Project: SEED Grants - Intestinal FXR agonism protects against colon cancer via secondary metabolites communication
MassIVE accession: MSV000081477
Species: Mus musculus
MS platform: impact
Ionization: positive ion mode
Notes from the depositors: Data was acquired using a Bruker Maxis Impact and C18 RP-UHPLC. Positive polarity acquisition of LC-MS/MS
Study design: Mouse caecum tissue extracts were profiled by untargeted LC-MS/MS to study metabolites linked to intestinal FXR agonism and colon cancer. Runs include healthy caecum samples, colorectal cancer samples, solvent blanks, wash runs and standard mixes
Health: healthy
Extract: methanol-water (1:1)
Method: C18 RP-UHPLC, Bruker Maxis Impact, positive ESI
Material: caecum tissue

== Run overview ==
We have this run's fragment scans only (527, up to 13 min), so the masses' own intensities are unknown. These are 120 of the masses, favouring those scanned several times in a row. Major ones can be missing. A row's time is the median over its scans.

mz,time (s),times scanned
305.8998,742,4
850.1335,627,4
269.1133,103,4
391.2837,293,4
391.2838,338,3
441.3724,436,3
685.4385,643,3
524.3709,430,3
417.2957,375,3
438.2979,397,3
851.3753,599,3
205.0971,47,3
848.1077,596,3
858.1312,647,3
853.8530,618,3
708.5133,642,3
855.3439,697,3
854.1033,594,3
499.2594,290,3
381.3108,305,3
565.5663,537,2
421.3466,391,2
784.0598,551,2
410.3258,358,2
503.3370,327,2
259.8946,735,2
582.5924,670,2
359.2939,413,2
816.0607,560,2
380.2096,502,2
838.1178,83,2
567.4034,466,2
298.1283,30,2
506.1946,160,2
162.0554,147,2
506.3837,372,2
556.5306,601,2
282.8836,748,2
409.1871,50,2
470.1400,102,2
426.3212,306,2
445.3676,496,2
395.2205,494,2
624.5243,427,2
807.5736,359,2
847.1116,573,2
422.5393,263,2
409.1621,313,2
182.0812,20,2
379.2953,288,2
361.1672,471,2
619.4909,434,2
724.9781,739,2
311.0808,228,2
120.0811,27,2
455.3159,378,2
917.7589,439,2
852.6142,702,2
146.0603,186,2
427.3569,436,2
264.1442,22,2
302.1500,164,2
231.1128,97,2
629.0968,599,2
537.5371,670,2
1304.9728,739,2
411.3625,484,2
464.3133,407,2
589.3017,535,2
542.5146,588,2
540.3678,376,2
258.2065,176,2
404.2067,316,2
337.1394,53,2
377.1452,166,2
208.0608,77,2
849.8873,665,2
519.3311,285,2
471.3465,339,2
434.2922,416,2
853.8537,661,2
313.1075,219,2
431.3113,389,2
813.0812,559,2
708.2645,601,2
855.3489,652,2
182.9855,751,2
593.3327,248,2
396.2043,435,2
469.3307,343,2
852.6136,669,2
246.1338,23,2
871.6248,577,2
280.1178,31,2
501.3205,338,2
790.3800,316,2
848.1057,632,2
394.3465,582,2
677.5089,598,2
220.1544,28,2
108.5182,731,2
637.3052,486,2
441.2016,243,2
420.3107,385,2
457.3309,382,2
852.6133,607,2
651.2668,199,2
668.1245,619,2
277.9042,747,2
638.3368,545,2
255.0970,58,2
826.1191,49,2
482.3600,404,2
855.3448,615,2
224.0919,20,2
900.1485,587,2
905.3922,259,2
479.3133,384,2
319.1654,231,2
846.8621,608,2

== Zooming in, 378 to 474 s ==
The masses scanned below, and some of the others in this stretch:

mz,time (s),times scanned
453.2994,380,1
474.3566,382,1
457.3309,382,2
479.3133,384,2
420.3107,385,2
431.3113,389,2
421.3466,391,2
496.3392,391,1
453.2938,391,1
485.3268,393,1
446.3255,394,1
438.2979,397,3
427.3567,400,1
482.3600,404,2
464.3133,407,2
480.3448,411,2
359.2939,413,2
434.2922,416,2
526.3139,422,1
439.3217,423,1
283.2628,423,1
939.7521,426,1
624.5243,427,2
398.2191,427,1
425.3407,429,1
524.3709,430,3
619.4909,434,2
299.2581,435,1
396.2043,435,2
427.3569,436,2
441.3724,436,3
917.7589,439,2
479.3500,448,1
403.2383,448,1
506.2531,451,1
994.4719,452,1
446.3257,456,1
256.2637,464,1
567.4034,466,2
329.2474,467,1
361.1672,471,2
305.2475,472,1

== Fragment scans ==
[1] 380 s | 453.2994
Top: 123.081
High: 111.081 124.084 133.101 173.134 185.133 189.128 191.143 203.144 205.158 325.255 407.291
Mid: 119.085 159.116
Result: Likely formula C29H40O4 ([M+H]+, ion C29H41O4+). (p = 0.82).
Assigned peaks:
m/z 205.158 C14H21O+
m/z 203.144 C14H19O+
m/z 191.143 C13H19O+
m/z 189.128 C13H17O+
m/z 185.133 C14H17+
m/z 173.134 C13H17+
m/z 133.101 C10H13+
m/z 123.081 C8H11O+
m/z 119.085 C9H11+
m/z 111.081 C7H11O+

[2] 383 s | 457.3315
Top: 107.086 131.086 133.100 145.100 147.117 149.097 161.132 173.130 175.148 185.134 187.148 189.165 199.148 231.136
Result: The ion is C29H45O4+. (p = 1.00).
Assigned peaks:
m/z 199.148 C15H19+
m/z 189.165 C14H21+
m/z 187.148 C14H19+
m/z 175.148 C13H19+
m/z 161.132 C12H17+
m/z 149.097 C10H13O+
m/z 147.117 C11H15+
m/z 131.086 C10H11+
m/z 107.086 C8H11+

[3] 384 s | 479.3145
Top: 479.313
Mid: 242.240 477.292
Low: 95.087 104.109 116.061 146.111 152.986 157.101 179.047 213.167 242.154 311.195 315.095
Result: Ion formula probably C29H44NaO4+. A better scan would help confirm this.

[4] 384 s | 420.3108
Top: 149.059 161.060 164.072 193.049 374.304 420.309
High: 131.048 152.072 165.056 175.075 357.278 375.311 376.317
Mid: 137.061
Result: Likely formula C25H41NO4 ([M+H]+, ion C25H42NO4+). (p = 0.94).
Possible structures for C25H41NO4 [M+H]+ (probability):
CCCCCCCCCCCCCCCC1NC(C(=O)O)Cc2cc(O)c(O)cc21 (in silico) 0.16
other 0.84
Assigned peaks:
m/z 420.309 precursor
m/z 357.278 C24H37O2+
m/z 193.049 C10H9O4+
m/z 175.075 C11H11O2+
m/z 164.072 C9H10NO2+
m/z 161.060 C10H9O2+
m/z 149.059 C9H9O2+
m/z 137.061 C8H9O2+

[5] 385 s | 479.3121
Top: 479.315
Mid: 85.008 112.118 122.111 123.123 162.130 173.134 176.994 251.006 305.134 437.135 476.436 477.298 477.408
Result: Ion formula probably C29H44NaO4+. A better scan would help confirm this.

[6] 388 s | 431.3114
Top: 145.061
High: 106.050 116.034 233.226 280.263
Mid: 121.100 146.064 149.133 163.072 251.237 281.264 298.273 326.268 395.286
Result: Tentatively N-3-hydroxy-13-methyl-hexadecanoyl glycyl-serine, CC(C)CCCCCCCCCCCC(O)CC(=O)NCC(=O)NC(CO)C(=O)O or a related isomer (C22H42N2O6, [M+H]+). (p = 0.64). Likely class: Carboxylic acids and derivatives.
Assigned peaks:
m/z 298.273 C18H36NO2+
m/z 280.263 C18H34NO+
m/z 251.237 C17H31O+
m/z 233.226 C17H29+
m/z 163.072 C5H11N2O4+
m/z 149.133 C11H17+
m/z 145.061 C5H9N2O3+
m/z 116.034 C4H6NO3+
m/z 106.050 C3H8NO3+

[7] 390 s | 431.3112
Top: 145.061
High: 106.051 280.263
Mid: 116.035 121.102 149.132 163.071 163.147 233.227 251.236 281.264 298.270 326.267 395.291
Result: Tentatively N-3-hydroxy-13-methyl-hexadecanoyl glycyl-serine, CC(C)CCCCCCCCCCCC(O)CC(=O)NCC(=O)NC(CO)C(=O)O or a related isomer (C22H42N2O6, [M+H]+). (p = 0.64). Likely class: Carboxylic acids and derivatives.
Assigned peaks:
m/z 395.291 C22H39N2O4+
m/z 280.263 C18H34NO+
m/z 251.236 C17H31O+
m/z 233.227 C17H29+
m/z 163.071 C5H11N2O4+
m/z 149.132 C11H17+
m/z 145.061 C5H9N2O3+
m/z 116.035 C4H6NO3+
m/z 106.051 C3H8NO3+

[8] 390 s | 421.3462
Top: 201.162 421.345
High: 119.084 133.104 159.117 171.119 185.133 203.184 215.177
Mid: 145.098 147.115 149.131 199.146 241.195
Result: Ion formula probably C30H45O+. Much of the strong signal is not assigned to this ion.

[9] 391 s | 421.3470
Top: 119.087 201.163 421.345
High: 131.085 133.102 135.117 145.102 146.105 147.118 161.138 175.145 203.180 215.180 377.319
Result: Ion formula probably C30H45O+.

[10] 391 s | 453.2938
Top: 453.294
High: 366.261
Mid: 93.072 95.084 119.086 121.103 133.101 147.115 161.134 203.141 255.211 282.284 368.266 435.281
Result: Comes out with scan 6, and together they fit one molecule, C22H42N2O6, as [M+H]+ there and [M+Na]+ here. Tentatively N-3-hydroxy-13-methyl-hexadecanoyl glycyl-serine, CC(C)CCCCCCCCCCCC(O)CC(=O)NCC(=O)NC(CO)C(=O)O or a related isomer (C22H42N2O6, [M+Na]+). (p = 0.59). Likely class: Carboxylic acids and derivatives. Another ion of the same compound would help confirm this.
Assigned peaks:
m/z 453.294 precursor
m/z 366.261 C19H37NNaO4+
m/z 255.211 C19H27+
m/z 203.141 C12H20NaO+
m/z 133.101 C10H13+
m/z 119.086 C9H11+

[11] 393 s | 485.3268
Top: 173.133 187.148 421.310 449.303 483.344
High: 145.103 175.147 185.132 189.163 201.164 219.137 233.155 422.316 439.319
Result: The ion is C30H45O5+.

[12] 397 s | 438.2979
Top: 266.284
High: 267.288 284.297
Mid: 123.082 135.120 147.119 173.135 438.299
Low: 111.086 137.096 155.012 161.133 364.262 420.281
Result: Probably LPE O-16:1, C21H44NO6P, as [M+H]+. A better scan would help confirm this. (p = 0.71).
Assigned peaks:
m/z 438.299 precursor
m/z 364.262 C18H39NO4P+
m/z 266.284 C18H36N+
m/z 155.012 C3H8O5P+

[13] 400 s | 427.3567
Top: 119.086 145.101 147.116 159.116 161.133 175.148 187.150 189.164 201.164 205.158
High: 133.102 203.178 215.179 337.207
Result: Ion formula probably C29H47O2+. A better scan would help confirm this.

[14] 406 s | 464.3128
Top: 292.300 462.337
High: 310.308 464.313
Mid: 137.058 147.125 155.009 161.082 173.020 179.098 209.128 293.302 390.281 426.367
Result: A weak lead: LPE O-18:2, C23H46NO6P, [M+H]+.

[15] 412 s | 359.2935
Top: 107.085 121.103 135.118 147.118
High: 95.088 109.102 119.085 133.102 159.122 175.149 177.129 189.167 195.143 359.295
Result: The ion is C24H39O2+. A better scan would help confirm this.

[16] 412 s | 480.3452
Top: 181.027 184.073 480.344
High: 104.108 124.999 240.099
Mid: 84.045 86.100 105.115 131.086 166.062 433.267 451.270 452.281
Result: Likely formula C24H50NO6P ([M+H]+, ion C24H51NO6P+). (p = 0.93). Likely class: Glycerophospholipids.
Assigned peaks:
m/z 480.344 precursor
m/z 240.099 C8H19NO5P+
m/z 184.073 C5H15NO4P+
m/z 181.027 C5H10O5P+
m/z 166.062 C5H13NO3P+
m/z 131.086 C10H11+
m/z 124.999 C2H6O4P+
m/z 84.045 C4H6NO+

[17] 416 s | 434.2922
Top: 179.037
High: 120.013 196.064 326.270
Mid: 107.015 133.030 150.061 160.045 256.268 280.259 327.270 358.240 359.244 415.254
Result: Tentatively CCCCCCCCCCCCCCCC(=O)NC(CSCC(O)CO)C(=O)O or a related isomer (C22H43NO5S, [M+H]+). (p = 0.61). Likely class: Carboxylic acids and derivatives. A better scan would help confirm this.
Assigned peaks:
m/z 358.240 C19H36NO3S+
m/z 326.270 C19H36NO3+
m/z 196.064 C6H14NO4S+
m/z 179.037 C6H11O4S+
m/z 107.015 C3H7O2S+

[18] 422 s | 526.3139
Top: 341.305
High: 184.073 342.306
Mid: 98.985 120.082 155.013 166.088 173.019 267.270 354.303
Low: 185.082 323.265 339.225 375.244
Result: Probably LPS 18:0, C24H48NO9P, as [M+H]+. (p = 0.76).
Assigned peaks:
m/z 341.305 C21H41O3+
m/z 267.270 C18H35O+
m/z 184.073 C5H15NO4P+
m/z 98.985 H4O4P+

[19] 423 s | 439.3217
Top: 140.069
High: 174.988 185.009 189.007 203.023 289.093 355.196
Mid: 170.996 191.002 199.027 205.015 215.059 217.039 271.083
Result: Ion formula probably C29H43O3+. A better scan would help confirm this. Much of the strong signal is not assigned to this ion.

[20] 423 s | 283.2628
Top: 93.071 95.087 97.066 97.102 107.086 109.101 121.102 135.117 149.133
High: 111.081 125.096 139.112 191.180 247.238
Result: Likely formula C18H34O2 ([M+H]+, ion C18H35O2+). (p = 0.87). Likely class: Fatty Acyls.
Assigned peaks:
m/z 149.133 C11H17+
m/z 139.112 C9H15O+
m/z 135.117 C10H15+
m/z 125.096 C8H13O+
m/z 121.102 C9H13+
m/z 111.081 C7H11O+
m/z 109.101 C8H13+
m/z 107.086 C8H11+
m/z 97.102 C7H13+
m/z 97.066 C6H9O+

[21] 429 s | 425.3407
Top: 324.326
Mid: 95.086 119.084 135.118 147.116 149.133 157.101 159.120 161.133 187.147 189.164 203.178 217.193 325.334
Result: Ion formula probably C29H45O2+. A better scan would help confirm this. Much of the strong signal is not assigned to this ion.

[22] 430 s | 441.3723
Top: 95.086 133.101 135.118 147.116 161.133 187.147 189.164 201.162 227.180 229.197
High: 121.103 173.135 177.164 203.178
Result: The ion is C30H49O2+. (p = 1.00). Likely class: Prenol lipids.
Assigned peaks:
m/z 227.180 C17H23+
m/z 189.164 C14H21+
m/z 177.164 C13H21+
m/z 161.133 C12H17+
m/z 147.116 C11H15+
m/z 135.118 C10H15+
m/z 133.101 C10H13+
m/z 95.086 C7H11+

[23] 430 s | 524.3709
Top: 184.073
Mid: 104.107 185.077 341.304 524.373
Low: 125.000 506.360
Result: Lipid: LPC 18:0 (C26H54NO7P, [M+H]+).
Assigned peaks:
m/z 524.373 precursor
m/z 184.073 C5H15NO4P+
m/z 104.107 C5H14NO+

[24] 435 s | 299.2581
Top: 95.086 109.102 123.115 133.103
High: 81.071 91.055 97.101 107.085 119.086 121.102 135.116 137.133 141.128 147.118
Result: Likely formula C18H34O3 ([M+H]+, ion C18H35O3+). A better scan would help confirm this. (p = 0.73).
Assigned peaks:
m/z 147.118 C11H15+
m/z 141.128 C9H17O+
m/z 137.133 C10H17+
m/z 121.102 C9H13+
m/z 119.086 C9H11+
m/z 109.102 C8H13+
m/z 97.101 C7H13+
m/z 95.086 C7H11+
m/z 91.055 C7H7+
m/z 81.071 C6H9+

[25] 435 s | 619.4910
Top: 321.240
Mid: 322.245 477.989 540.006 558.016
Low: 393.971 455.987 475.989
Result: Comes out with scan 24, and the two masses fit one molecule, C18H34O3, as [M+H]+ there and [2M+Na]+ here. The ion is then C36H68NaO6+.
Assigned peaks:
m/z 321.240 C18H34NaO3+

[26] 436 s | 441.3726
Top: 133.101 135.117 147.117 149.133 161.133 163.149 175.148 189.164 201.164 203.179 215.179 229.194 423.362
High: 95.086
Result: Soyaspongenol C, C30H48O2, [M+H]+, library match (level 2). SMILES CC1(C)C=CC2(C)CCC3(C)C(=CCC4C5(C)CCC(O)C(C)(CO)C5CCC43C)C2C1. Compound class: Lipids and lipid-like molecules / Prenol lipids.
Assigned peaks:
m/z 423.362 C30H47O+
m/z 229.194 C17H25+
m/z 215.179 C16H23+
m/z 203.179 C15H23+
m/z 201.164 C15H21+
m/z 189.164 C14H21+
m/z 175.148 C13H19+
m/z 163.149 C12H19+
m/z 161.133 C12H17+
m/z 149.133 C11H17+
m/z 147.117 C11H15+
m/z 135.117 C10H15+
m/z 133.101 C10H13+
m/z 95.086 C7H11+

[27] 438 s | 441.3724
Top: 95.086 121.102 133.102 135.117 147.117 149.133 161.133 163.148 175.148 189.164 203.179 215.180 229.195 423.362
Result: [M+H]+ of Soyaspongenol C (C30H48O2); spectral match. CC1(C)C=CC2(C)CCC3(C)C(=CCC4C5(C)CCC(O)C(C)(CO)C5CCC43C)C2C1. Belongs to Lipids and lipid-like molecules / Prenol lipids.
Assigned peaks:
m/z 423.362 C30H47O+
m/z 229.195 C17H25+
m/z 215.180 C16H23+
m/z 203.179 C15H23+
m/z 189.164 C14H21+
m/z 175.148 C13H19+
m/z 163.148 C12H19+
m/z 161.133 C12H17+
m/z 149.133 C11H17+
m/z 147.117 C11H15+
m/z 135.117 C10H15+
m/z 133.102 C10H13+
m/z 121.102 C9H13+
m/z 95.086 C7H11+

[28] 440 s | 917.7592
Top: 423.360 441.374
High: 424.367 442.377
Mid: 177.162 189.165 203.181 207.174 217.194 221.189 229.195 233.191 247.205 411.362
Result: The ion is C60H101O6+. (p = 0.97). Likely class: Prenol lipids.
Assigned peaks:
m/z 441.374 C30H49O2+
m/z 411.362 C29H47O+
m/z 247.205 C17H27O+
m/z 233.191 C16H25O+
m/z 229.195 C17H25+
m/z 207.174 C14H23O+
m/z 203.181 C15H23+
m/z 189.165 C14H21+

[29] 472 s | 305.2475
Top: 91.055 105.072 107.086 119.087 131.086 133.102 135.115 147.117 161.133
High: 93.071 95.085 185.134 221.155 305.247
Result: The ion is C20H33O2+. (p = 1.00).
Assigned peaks:
m/z 305.247 precursor
m/z 221.155 C14H21O2+
m/z 161.133 C12H17+
m/z 147.117 C11H15+
m/z 133.102 C10H13+
m/z 131.086 C10H11+
m/z 107.086 C8H11+
m/z 95.085 C7H11+
m/z 91.055 C7H7+

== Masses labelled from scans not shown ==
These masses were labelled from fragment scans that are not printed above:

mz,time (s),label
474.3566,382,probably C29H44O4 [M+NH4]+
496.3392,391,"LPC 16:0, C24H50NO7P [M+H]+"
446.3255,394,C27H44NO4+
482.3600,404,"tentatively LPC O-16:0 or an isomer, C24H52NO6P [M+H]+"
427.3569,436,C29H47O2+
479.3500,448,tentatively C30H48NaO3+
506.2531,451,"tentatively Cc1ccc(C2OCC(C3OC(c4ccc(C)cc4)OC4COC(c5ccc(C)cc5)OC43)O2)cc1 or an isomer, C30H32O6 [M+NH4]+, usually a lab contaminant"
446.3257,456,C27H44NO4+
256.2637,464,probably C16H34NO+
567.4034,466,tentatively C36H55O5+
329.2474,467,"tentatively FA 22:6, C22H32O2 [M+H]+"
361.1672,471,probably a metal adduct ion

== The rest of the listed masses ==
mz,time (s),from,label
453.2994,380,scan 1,probably C29H40O4 [M+H]+
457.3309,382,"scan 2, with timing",probably [M+H]+ of the molecule that gives 474.3566 (C29H44O4)
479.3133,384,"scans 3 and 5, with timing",probably [M+Na]+ of the molecule that gives 474.3566 (C29H44O4)
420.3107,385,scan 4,probably C25H41NO4 [M+H]+
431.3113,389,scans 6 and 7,"tentatively N-3-hydroxy-13-methyl-hexadecanoyl glycyl-serine or an isomer, C22H42N2O6 [M+H]+"
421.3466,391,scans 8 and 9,tentatively C30H45O+ (the spectrum may be mixed)
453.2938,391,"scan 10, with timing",probably [M+Na]+ of the molecule that gives 431.3113 (C22H42N2O6)
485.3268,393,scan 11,probably C30H45O5+
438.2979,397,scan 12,"likely LPE O-16:1, C21H44NO6P [M+H]+"
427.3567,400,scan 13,tentatively C29H47O2+
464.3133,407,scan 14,"tentatively LPE O-18:2, C23H46NO6P [M+H]+"
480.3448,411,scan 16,probably C24H50NO6P [M+H]+
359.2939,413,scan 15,probably C24H39O2+
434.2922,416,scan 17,"tentatively CCCCCCCCCCCCCCCC(=O)NC(CSCC(O)CO)C(=O)O or an isomer, C22H43NO5S [M+H]+"
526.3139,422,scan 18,"likely LPS 18:0, C24H48NO9P [M+H]+"
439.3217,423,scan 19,tentatively C29H43O3+ (the spectrum may be mixed)
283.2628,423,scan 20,probably C18H34O2 [M+H]+
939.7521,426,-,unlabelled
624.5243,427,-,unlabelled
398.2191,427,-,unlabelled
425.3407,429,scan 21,tentatively C29H45O2+ (the spectrum may be mixed)
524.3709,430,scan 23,"LPC 18:0, C26H54NO7P [M+H]+"
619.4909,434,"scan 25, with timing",probably [2M+Na]+ of the molecule that gives 299.2581 (C18H34O3)
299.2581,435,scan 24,probably C18H34O3 [M+H]+
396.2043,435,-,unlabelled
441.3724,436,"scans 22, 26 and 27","putatively Soyaspongenol C, C30H48O2 [M+H]+"
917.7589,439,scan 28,C60H101O6+
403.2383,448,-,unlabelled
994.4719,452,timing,"probably [2M+NH4]+ of the molecule that gives 506.2531 (C30H32O6), usually a lab contaminant"
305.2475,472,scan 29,C20H33O2+

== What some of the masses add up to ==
- At 382 s, 3 masses probably come from one molecule, C29H44O4: 474.3566 [M+NH4]+, 457.3309 [M+H]+ and 479.3133 [M+Na]+.
- At 389 s, 2 masses probably come from one molecule, tentatively N-3-hydroxy-13-methyl-hexadecanoyl glycyl-serine or an isomer (C22H42N2O6): 431.3113 [M+H]+ and 453.2938 [M+Na]+.
- At 435 s, 2 masses probably come from one molecule, C18H34O3: 299.2581 [M+H]+ and 619.4909 [2M+Na]+.
- At 451 s, 2 masses probably come from one molecule, tentatively Cc1ccc(C2OCC(C3OC(c4ccc(C)cc4)OC4COC(c5ccc(C)cc5)OC43)O2)cc1 or an isomer (C30H32O6), usually a lab contaminant: 506.2531 [M+NH4]+ and 994.4719 [2M+NH4]+.